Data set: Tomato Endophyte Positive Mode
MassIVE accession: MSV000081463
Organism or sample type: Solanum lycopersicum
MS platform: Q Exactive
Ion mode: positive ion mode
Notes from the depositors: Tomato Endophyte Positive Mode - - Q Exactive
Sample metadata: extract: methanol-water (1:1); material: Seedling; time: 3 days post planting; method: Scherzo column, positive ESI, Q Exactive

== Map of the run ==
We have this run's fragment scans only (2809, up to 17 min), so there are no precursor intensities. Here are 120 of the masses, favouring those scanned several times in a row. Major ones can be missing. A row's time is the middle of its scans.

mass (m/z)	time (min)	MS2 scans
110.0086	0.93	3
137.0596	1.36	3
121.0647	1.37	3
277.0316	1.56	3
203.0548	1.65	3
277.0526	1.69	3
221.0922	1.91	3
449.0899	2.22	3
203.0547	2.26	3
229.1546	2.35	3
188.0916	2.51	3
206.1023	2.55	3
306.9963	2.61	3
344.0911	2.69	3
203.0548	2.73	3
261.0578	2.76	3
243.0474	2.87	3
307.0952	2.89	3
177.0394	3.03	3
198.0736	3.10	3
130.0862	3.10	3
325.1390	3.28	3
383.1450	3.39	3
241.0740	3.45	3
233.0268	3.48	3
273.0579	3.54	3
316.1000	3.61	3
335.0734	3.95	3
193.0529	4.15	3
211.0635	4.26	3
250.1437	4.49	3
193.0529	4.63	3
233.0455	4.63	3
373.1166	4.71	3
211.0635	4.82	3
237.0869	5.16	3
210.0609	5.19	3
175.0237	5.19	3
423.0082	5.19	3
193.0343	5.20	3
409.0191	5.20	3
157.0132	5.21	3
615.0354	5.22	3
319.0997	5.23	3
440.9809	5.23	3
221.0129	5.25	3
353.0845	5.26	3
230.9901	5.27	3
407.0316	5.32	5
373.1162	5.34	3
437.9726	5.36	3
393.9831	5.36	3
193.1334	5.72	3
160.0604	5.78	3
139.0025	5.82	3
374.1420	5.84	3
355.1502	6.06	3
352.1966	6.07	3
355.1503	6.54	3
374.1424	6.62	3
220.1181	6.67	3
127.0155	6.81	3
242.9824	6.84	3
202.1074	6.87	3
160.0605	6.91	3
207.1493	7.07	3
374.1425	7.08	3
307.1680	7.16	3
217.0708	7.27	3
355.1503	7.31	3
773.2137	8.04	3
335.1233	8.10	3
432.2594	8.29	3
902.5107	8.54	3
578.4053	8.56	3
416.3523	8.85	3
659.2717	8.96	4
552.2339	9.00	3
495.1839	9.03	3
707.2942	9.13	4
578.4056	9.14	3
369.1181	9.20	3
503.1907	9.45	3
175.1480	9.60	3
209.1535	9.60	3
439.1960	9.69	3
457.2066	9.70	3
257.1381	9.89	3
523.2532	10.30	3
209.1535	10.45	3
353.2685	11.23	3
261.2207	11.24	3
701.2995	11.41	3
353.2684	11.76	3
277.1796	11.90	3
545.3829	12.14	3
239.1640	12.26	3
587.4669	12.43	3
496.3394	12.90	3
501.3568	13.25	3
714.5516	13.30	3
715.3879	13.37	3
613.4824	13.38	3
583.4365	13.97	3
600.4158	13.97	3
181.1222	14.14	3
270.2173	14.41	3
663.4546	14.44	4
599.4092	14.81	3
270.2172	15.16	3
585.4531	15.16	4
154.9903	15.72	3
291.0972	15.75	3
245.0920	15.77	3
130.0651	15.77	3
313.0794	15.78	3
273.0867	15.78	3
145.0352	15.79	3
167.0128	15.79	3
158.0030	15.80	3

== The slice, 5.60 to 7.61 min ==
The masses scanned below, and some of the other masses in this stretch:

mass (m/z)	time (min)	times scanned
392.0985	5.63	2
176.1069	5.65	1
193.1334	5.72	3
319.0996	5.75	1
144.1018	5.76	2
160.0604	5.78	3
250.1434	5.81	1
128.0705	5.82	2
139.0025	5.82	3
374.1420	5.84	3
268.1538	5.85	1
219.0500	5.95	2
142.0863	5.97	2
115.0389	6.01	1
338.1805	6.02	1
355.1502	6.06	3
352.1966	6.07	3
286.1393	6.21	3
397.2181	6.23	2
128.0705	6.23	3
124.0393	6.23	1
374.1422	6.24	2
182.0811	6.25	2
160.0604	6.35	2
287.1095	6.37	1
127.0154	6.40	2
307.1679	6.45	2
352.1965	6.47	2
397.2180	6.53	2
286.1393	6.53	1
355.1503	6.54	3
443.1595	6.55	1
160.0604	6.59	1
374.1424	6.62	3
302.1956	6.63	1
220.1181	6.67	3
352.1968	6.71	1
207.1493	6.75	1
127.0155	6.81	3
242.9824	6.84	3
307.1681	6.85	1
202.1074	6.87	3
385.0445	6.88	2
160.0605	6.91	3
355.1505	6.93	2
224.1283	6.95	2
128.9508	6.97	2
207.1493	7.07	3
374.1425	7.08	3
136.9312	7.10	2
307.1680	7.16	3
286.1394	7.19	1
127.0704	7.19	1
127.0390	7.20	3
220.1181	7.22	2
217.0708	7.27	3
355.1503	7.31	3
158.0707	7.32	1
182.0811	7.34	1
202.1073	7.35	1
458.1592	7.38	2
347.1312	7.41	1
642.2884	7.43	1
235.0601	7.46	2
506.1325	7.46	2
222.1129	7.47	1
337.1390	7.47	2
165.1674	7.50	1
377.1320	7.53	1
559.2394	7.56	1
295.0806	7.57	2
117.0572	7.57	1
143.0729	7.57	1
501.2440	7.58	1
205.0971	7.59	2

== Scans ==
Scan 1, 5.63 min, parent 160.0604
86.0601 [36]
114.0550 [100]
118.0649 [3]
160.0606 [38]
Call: The ion is C6H10NO4+. (p = 1.00).
Fragment ions:
m/z 160.0606 precursor
m/z 114.0550 C5H8NO2+
m/z 86.0601 C4H8NO+

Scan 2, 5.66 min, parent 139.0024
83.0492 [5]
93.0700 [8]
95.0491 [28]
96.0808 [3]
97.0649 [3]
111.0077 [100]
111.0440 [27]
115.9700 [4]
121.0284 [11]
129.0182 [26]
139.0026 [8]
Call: The ion is C6H3O4+. (p = 0.98).
Fragment ions:
m/z 139.0026 precursor
m/z 111.0077 C5H3O3+

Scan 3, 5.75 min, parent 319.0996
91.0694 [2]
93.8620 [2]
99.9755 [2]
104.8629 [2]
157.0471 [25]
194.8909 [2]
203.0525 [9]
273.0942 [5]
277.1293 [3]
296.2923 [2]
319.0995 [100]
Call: C11H20NaO9+; most likely C11H20O9 as [M+Na]+. No structure assigned. A better scan would help confirm this. (p = 0.92).
Fragment ions:
m/z 319.0995 precursor
m/z 273.0942 C10H18NaO7+
m/z 203.0525 C6H12NaO6+
m/z 157.0471 C5H10NaO4+

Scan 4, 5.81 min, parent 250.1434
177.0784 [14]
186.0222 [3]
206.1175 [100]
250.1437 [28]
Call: The ion is C14H20NO3+. (p = 0.99).
Fragment ions:
m/z 250.1437 precursor
m/z 206.1175 C12H16NO2+
m/z 177.0784 C10H11NO2+•

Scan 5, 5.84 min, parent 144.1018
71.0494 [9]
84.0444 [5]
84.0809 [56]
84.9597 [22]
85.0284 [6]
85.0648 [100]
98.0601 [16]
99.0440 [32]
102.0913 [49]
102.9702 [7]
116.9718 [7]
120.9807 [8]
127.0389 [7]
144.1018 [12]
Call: The ion is C7H14NO2+. (p = 0.99).
Fragment ions:
m/z 144.1018 precursor
m/z 102.0913 C5H12NO+
m/z 99.0440 C5H7O2+
m/z 98.0601 C5H8NO+
m/z 85.0648 C5H9O+
m/z 85.0284 C4H5O2+
m/z 84.0809 C5H10N+
m/z 84.0444 C4H6NO+
m/z 71.0494 C4H7O+

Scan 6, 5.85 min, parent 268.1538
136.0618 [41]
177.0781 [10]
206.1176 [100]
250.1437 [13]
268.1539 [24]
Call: Best ion formula, uncertain: C14H22NO4+. (p = 0.67).
Fragment ions:
m/z 268.1539 precursor
m/z 250.1437 C14H20NO3+
m/z 206.1176 C12H16NO2+

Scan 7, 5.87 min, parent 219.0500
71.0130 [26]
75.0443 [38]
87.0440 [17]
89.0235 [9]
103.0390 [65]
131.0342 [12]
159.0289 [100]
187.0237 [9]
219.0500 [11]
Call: C8H11O7+; most likely C8H10O7 as [M+H]+. No structure assigned. (p = 0.76).
Fragment ions:
m/z 219.0500 precursor
m/z 187.0237 C7H7O6+
m/z 159.0289 C6H7O5+
m/z 131.0342 C5H7O4+
m/z 103.0390 C4H7O3+
m/z 89.0235 C3H5O3+
m/z 87.0440 C4H7O2+
m/z 75.0443 C3H7O2+
m/z 71.0130 C3H3O2+

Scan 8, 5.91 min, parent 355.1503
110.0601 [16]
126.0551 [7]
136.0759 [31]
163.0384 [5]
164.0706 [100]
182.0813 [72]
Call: Tentative formulas, best first: C16H23N2O7+ 0.60. The first would be C16H22N2O7 as [M+H]+. Assuming C16H23N2O7+: assigned ions: 182.0813 C9H12NO3+, 164.0706 C9H10NO2+, 163.0384 C9H7O3+, 136.0759 C8H10NO+, 126.0551 C6H8NO2+, 110.0601 C6H8NO+.

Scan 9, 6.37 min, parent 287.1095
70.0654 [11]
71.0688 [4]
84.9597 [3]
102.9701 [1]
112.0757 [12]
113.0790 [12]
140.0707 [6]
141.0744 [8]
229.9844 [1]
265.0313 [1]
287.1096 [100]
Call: Fragments with one fitting formula: 112.0757 C6H10NO+, 70.0654 C4H8N+.

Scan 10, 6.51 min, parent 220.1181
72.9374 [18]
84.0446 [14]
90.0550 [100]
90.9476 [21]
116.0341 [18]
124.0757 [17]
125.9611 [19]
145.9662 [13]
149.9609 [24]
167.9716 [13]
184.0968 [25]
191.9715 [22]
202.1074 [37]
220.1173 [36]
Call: Tentatively pantothenic acid, CC(C)(CO)C(O)C(=O)NCCC(=O)O (C9H17NO5, [M+H]+). (p = 0.58).
Fragment ions:
m/z 220.1173 precursor
m/z 202.1074 C9H16NO4+
m/z 184.0968 C9H14NO3+
m/z 124.0757 C7H10NO+
m/z 116.0341 C4H6NO3+
m/z 90.0550 C3H8NO2+
m/z 84.0446 C4H6NO+
Structure candidates for C9H17NO5 [M+H]+, most likely first:
pantothenic acid, CC(C)(CO)C(O)C(=O)NCCC(=O)O: 0.58
none of these: 0.42

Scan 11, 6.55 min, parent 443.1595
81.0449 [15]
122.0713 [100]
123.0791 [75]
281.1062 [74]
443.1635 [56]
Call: Neutral losses: C6H10O5 to 281.1062. Fragments with one fitting formula: 122.0713 C6H8N3+, 81.0449 C4H5N2+. Tentative formulas, best first: C18H27N4O7S+ 0.17.

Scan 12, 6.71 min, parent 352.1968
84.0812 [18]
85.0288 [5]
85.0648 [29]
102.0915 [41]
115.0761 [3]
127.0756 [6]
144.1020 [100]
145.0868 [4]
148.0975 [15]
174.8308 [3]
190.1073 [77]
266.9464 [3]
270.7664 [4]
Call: Best ion formula, uncertain: C15H30NO8+. (p = 0.87).
Fragment ions:
m/z 190.1073 C8H16NO4+
m/z 148.0975 C6H14NO3+
m/z 144.1020 C7H14NO2+
m/z 127.0756 C7H11O2+
m/z 102.0915 C5H12NO+
m/z 85.0648 C5H9O+
m/z 85.0288 C4H5O2+
m/z 84.0812 C5H10N+

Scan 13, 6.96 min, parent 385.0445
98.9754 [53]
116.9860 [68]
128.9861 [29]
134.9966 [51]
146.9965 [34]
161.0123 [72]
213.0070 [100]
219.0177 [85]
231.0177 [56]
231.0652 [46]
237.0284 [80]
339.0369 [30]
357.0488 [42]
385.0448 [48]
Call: Reads as metal adduct ion. (p = 0.56)

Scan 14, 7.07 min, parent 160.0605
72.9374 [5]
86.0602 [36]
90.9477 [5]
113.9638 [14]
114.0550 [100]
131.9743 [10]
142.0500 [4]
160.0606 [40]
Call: The ion is C6H10NO4+. A better scan would help confirm this. (p = 0.97).
Fragment ions:
m/z 160.0606 precursor
m/z 114.0550 C5H8NO2+
m/z 86.0602 C4H8NO+
Structure candidates for C6H9NO4 [M+H]+, most likely first:
5-hydroxy-6-oxopiperidine-2-carboxylic acid, O=C1NC(C(=O)O)CCC1O: 0.16
2-iminohexanedioic acid, N=C(CCCC(=O)O)C(=O)O: 0.15
O=C(O)C1CCC(C(=O)O)N1: 0.13
none of these: 0.56

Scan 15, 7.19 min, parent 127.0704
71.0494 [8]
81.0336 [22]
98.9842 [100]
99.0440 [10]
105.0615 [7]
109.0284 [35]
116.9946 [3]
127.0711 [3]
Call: Unknown.

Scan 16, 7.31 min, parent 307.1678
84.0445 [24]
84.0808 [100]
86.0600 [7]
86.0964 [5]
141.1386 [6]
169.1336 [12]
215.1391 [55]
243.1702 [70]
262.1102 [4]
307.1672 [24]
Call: Tentative formulas, best first: C13H27N2O4S+ 0.73. The first would be C13H26N2O4S as [M+H]+. Assuming C13H27N2O4S+: fragment formulas: 262.1102 C11H20NO4S+, 243.1702 C12H23N2O3+, 215.1391 C10H19N2O3+, 169.1336 C9H17N2O+, 141.1386 C8H17N2+, 86.0964 C5H12N+, 86.0600 C4H8NO+, 84.0808 C5H10N+, 84.0445 C4H6NO+.

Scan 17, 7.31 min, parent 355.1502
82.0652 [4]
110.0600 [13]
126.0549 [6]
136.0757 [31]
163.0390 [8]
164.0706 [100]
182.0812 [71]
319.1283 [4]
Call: Best ion formula, uncertain: C16H23N2O7+. Another ion of the same compound would help confirm this. (p = 0.68).
Fragment ions:
m/z 182.0812 C9H12NO3+
m/z 164.0706 C9H10NO2+
m/z 163.0390 C9H7O3+
m/z 136.0757 C8H10NO+
m/z 126.0549 C6H8NO2+
m/z 110.0600 C6H8NO+

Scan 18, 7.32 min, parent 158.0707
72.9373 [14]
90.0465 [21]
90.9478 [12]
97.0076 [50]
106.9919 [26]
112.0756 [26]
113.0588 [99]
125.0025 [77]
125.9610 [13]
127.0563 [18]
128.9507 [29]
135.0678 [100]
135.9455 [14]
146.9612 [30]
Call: Not annotated.

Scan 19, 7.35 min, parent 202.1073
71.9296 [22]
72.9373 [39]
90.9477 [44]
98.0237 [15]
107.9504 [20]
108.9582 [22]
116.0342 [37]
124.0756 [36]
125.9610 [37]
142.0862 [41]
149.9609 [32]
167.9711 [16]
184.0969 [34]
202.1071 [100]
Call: The ion is C9H16NO4+.

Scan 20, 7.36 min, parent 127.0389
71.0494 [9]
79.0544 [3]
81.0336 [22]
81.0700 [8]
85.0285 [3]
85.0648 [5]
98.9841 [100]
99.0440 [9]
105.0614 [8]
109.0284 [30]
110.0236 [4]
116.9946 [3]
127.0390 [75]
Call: The ion is C6H7O3+.

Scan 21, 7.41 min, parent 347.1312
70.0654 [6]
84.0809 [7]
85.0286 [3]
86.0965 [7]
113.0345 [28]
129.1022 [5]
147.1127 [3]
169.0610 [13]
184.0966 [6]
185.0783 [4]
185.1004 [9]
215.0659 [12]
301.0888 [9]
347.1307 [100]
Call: Neutral losses: C2H6O to 301.0888, C6H10O5 to 185.0783. Fragments with one fitting formula: 169.0610 C7H9N2O3+, 147.1127 C6H15N2O2+, 129.1022 C6H13N2O+, 113.0345 C4H5N2O2+, 86.0965 C5H12N+, 85.0286 C4H5O2+, 84.0809 C5H10N+, 70.0654 C4H8N+.

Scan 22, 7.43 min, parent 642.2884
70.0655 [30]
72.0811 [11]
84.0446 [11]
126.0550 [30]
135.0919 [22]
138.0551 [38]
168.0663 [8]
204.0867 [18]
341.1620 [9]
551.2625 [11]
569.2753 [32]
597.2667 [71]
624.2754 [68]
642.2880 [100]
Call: Neutral losses: CH3NO to 597.2667. Fragments with one fitting formula: 138.0551 C7H8NO2+, 135.0919 C8H11N2+, 126.0550 C6H8NO2+, 84.0446 C4H6NO+, 72.0811 C4H10N+, 70.0655 C4H8N+.

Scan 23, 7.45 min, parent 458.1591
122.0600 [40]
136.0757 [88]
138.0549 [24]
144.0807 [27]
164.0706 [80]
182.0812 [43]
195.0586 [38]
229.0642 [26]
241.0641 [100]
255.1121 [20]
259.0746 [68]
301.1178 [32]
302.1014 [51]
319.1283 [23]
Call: C19H28N3O8S+; most likely C19H27N3O8S as [M+H]+. No structure assigned. (p = 0.81).
Fragment ions:
m/z 319.1283 C16H19N2O5+
m/z 301.1178 C16H17N2O4+
m/z 255.1121 C15H15N2O2+
m/z 195.0586 C9H11N2OS+
m/z 182.0812 C9H12NO3+
m/z 164.0706 C9H10NO2+
m/z 144.0807 C10H10N+
m/z 138.0549 C7H8NO2+
m/z 136.0757 C8H10NO+
m/z 122.0600 C7H8NO+

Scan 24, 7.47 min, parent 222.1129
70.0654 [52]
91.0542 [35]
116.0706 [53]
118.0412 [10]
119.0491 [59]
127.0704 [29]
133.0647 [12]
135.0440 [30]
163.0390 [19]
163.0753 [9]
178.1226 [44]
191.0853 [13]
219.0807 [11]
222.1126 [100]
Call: Best ion formula, uncertain: C12H16NO3+. (p = 0.61).
Fragment ions:
m/z 222.1126 precursor
m/z 178.1226 C11H16NO+
m/z 163.0753 C10H11O2+
m/z 163.0390 C9H7O3+
m/z 135.0440 C8H7O2+
m/z 133.0647 C9H9O+
m/z 119.0491 C8H7O+
m/z 118.0412 C8H6O+•
m/z 116.0706 C5H10NO2+
m/z 91.0542 C7H7+
m/z 70.0654 C4H8N+

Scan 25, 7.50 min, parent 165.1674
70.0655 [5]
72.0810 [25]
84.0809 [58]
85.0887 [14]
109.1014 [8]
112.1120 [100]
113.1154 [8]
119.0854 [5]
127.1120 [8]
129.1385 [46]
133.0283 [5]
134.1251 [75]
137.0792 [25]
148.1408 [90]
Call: Neutral losses: NH3 to 148.1408, CH5N to 134.1251.

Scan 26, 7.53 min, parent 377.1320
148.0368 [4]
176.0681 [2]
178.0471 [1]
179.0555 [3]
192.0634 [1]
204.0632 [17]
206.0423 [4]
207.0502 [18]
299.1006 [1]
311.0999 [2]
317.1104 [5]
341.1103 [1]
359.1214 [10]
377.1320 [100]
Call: Best ion formula, uncertain: C16H22N2NaO7+. Another ion of the same compound would help confirm this. (p = 0.70).
Fragment ions:
m/z 377.1320 precursor
m/z 359.1214 C16H20N2NaO6+
m/z 317.1104 C14H18N2NaO5+
m/z 299.1006 C14H16N2NaO4+
m/z 207.0502 C7H11O7+
m/z 206.0423 C8H9NNaO4+
m/z 204.0632 C9H11NNaO3+
m/z 192.0634 C8H11NNaO3+
m/z 179.0555 C6H11O6+
m/z 178.0471 C7H9NNaO3+
m/z 176.0681 C8H11NNaO2+
m/z 148.0368 C6H7NNaO2+

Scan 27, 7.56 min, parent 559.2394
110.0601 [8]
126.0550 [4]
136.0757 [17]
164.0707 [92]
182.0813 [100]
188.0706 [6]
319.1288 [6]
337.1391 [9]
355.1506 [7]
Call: Fragments with one fitting formula: 136.0757 C8H10NO+, 110.0601 C6H8NO+. Tentative formulas, best first: C27H35N4O9+ 0.11.

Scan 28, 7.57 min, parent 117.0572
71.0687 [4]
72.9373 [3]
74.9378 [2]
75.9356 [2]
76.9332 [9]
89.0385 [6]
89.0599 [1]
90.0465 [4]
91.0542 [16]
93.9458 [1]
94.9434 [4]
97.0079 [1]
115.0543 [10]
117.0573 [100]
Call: Neutral losses: HCN to 90.0465. Fragments with one fitting formula: 89.0385 C7H5+.

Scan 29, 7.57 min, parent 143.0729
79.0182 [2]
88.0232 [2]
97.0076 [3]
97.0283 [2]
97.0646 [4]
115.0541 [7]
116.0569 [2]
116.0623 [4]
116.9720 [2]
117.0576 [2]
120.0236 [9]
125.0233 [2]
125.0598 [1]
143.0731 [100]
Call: Neutral losses: HCN to 116.0623. Fragments with one fitting formula: 115.0541 C9H7+.

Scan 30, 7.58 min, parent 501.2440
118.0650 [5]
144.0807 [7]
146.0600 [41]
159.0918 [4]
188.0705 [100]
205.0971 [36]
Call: Tentative formulas, best first: C23H37N2O10+ 0.76. Assuming C23H37N2O10+: assigned ions: 205.0971 C11H13N2O2+, 188.0705 C11H10NO2+, 159.0918 C10H11N2+, 146.0600 C9H8NO+, 144.0807 C10H10N+, 118.0650 C8H8N+.

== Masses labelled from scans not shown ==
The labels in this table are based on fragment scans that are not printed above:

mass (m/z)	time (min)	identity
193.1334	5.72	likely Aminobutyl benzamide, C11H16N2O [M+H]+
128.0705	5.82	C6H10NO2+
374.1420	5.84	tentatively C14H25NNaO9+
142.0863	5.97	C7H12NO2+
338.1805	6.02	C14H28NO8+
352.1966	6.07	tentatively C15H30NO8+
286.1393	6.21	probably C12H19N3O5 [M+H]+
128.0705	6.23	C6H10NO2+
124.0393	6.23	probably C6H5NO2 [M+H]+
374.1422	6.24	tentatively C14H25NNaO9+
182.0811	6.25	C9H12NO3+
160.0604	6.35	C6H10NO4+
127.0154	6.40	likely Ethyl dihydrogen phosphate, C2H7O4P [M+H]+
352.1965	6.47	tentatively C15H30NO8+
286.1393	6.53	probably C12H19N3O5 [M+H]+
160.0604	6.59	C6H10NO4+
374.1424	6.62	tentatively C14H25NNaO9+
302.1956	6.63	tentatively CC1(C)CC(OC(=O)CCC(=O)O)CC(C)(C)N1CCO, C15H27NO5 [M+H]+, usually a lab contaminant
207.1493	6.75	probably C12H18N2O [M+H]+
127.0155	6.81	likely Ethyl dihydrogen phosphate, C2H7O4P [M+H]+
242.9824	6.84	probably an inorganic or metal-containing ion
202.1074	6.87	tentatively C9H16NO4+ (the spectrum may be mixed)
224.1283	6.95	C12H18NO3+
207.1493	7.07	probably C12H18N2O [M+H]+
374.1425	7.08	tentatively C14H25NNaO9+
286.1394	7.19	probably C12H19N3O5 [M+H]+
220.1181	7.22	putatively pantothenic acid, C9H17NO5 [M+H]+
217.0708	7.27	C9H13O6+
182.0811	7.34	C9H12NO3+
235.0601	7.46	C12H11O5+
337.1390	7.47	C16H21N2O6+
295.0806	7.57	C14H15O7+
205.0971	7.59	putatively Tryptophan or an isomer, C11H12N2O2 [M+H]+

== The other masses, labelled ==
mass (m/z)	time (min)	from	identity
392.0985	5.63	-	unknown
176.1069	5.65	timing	probably [M+H-NH3]+ of the molecule that gives 193.1334 (likely Aminobutyl benzamide)
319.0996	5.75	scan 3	probably C11H20O9 [M+Na]+
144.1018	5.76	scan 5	C7H14NO2+
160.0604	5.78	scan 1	C6H10NO4+
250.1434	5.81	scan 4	C14H20NO3+
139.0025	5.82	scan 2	C6H3O4+
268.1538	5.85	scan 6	tentatively C14H22NO4+
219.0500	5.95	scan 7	probably C8H10O7 [M+H]+
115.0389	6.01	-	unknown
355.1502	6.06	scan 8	unknown
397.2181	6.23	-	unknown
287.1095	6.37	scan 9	unknown
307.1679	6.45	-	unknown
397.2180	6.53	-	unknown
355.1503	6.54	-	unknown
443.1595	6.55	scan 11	unknown
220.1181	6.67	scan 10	tentatively pantothenic acid, C9H17NO5 [M+H]+
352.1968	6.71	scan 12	tentatively C15H30NO8+
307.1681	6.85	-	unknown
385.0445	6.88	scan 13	probably a metal adduct ion
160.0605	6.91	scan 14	probably C6H10NO4+
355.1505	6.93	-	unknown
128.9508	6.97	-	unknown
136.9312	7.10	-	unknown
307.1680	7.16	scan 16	unknown
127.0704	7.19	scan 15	unknown
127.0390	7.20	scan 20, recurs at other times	probably C6H7O3+ (perhaps background, or a peak's tail)
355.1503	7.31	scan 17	tentatively C16H23N2O7+
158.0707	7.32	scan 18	unknown
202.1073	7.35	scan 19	probably C9H16NO4+
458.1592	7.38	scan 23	probably C19H27N3O8S [M+H]+
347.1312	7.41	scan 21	unknown
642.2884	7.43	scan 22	unknown
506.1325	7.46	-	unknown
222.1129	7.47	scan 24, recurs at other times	tentatively C12H16NO3+ (perhaps background, or a peak's tail)
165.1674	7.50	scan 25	unknown
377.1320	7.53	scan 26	tentatively C16H22N2NaO7+
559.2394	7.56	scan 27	unknown
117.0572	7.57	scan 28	unknown
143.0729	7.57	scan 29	unknown
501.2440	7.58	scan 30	unknown

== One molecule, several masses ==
- At 5.72 min, 2 masses probably come from one molecule, likely Aminobutyl benzamide (C11H16N2O): 193.1334 [M+H]+ and 176.1069 [M+H-NH3]+.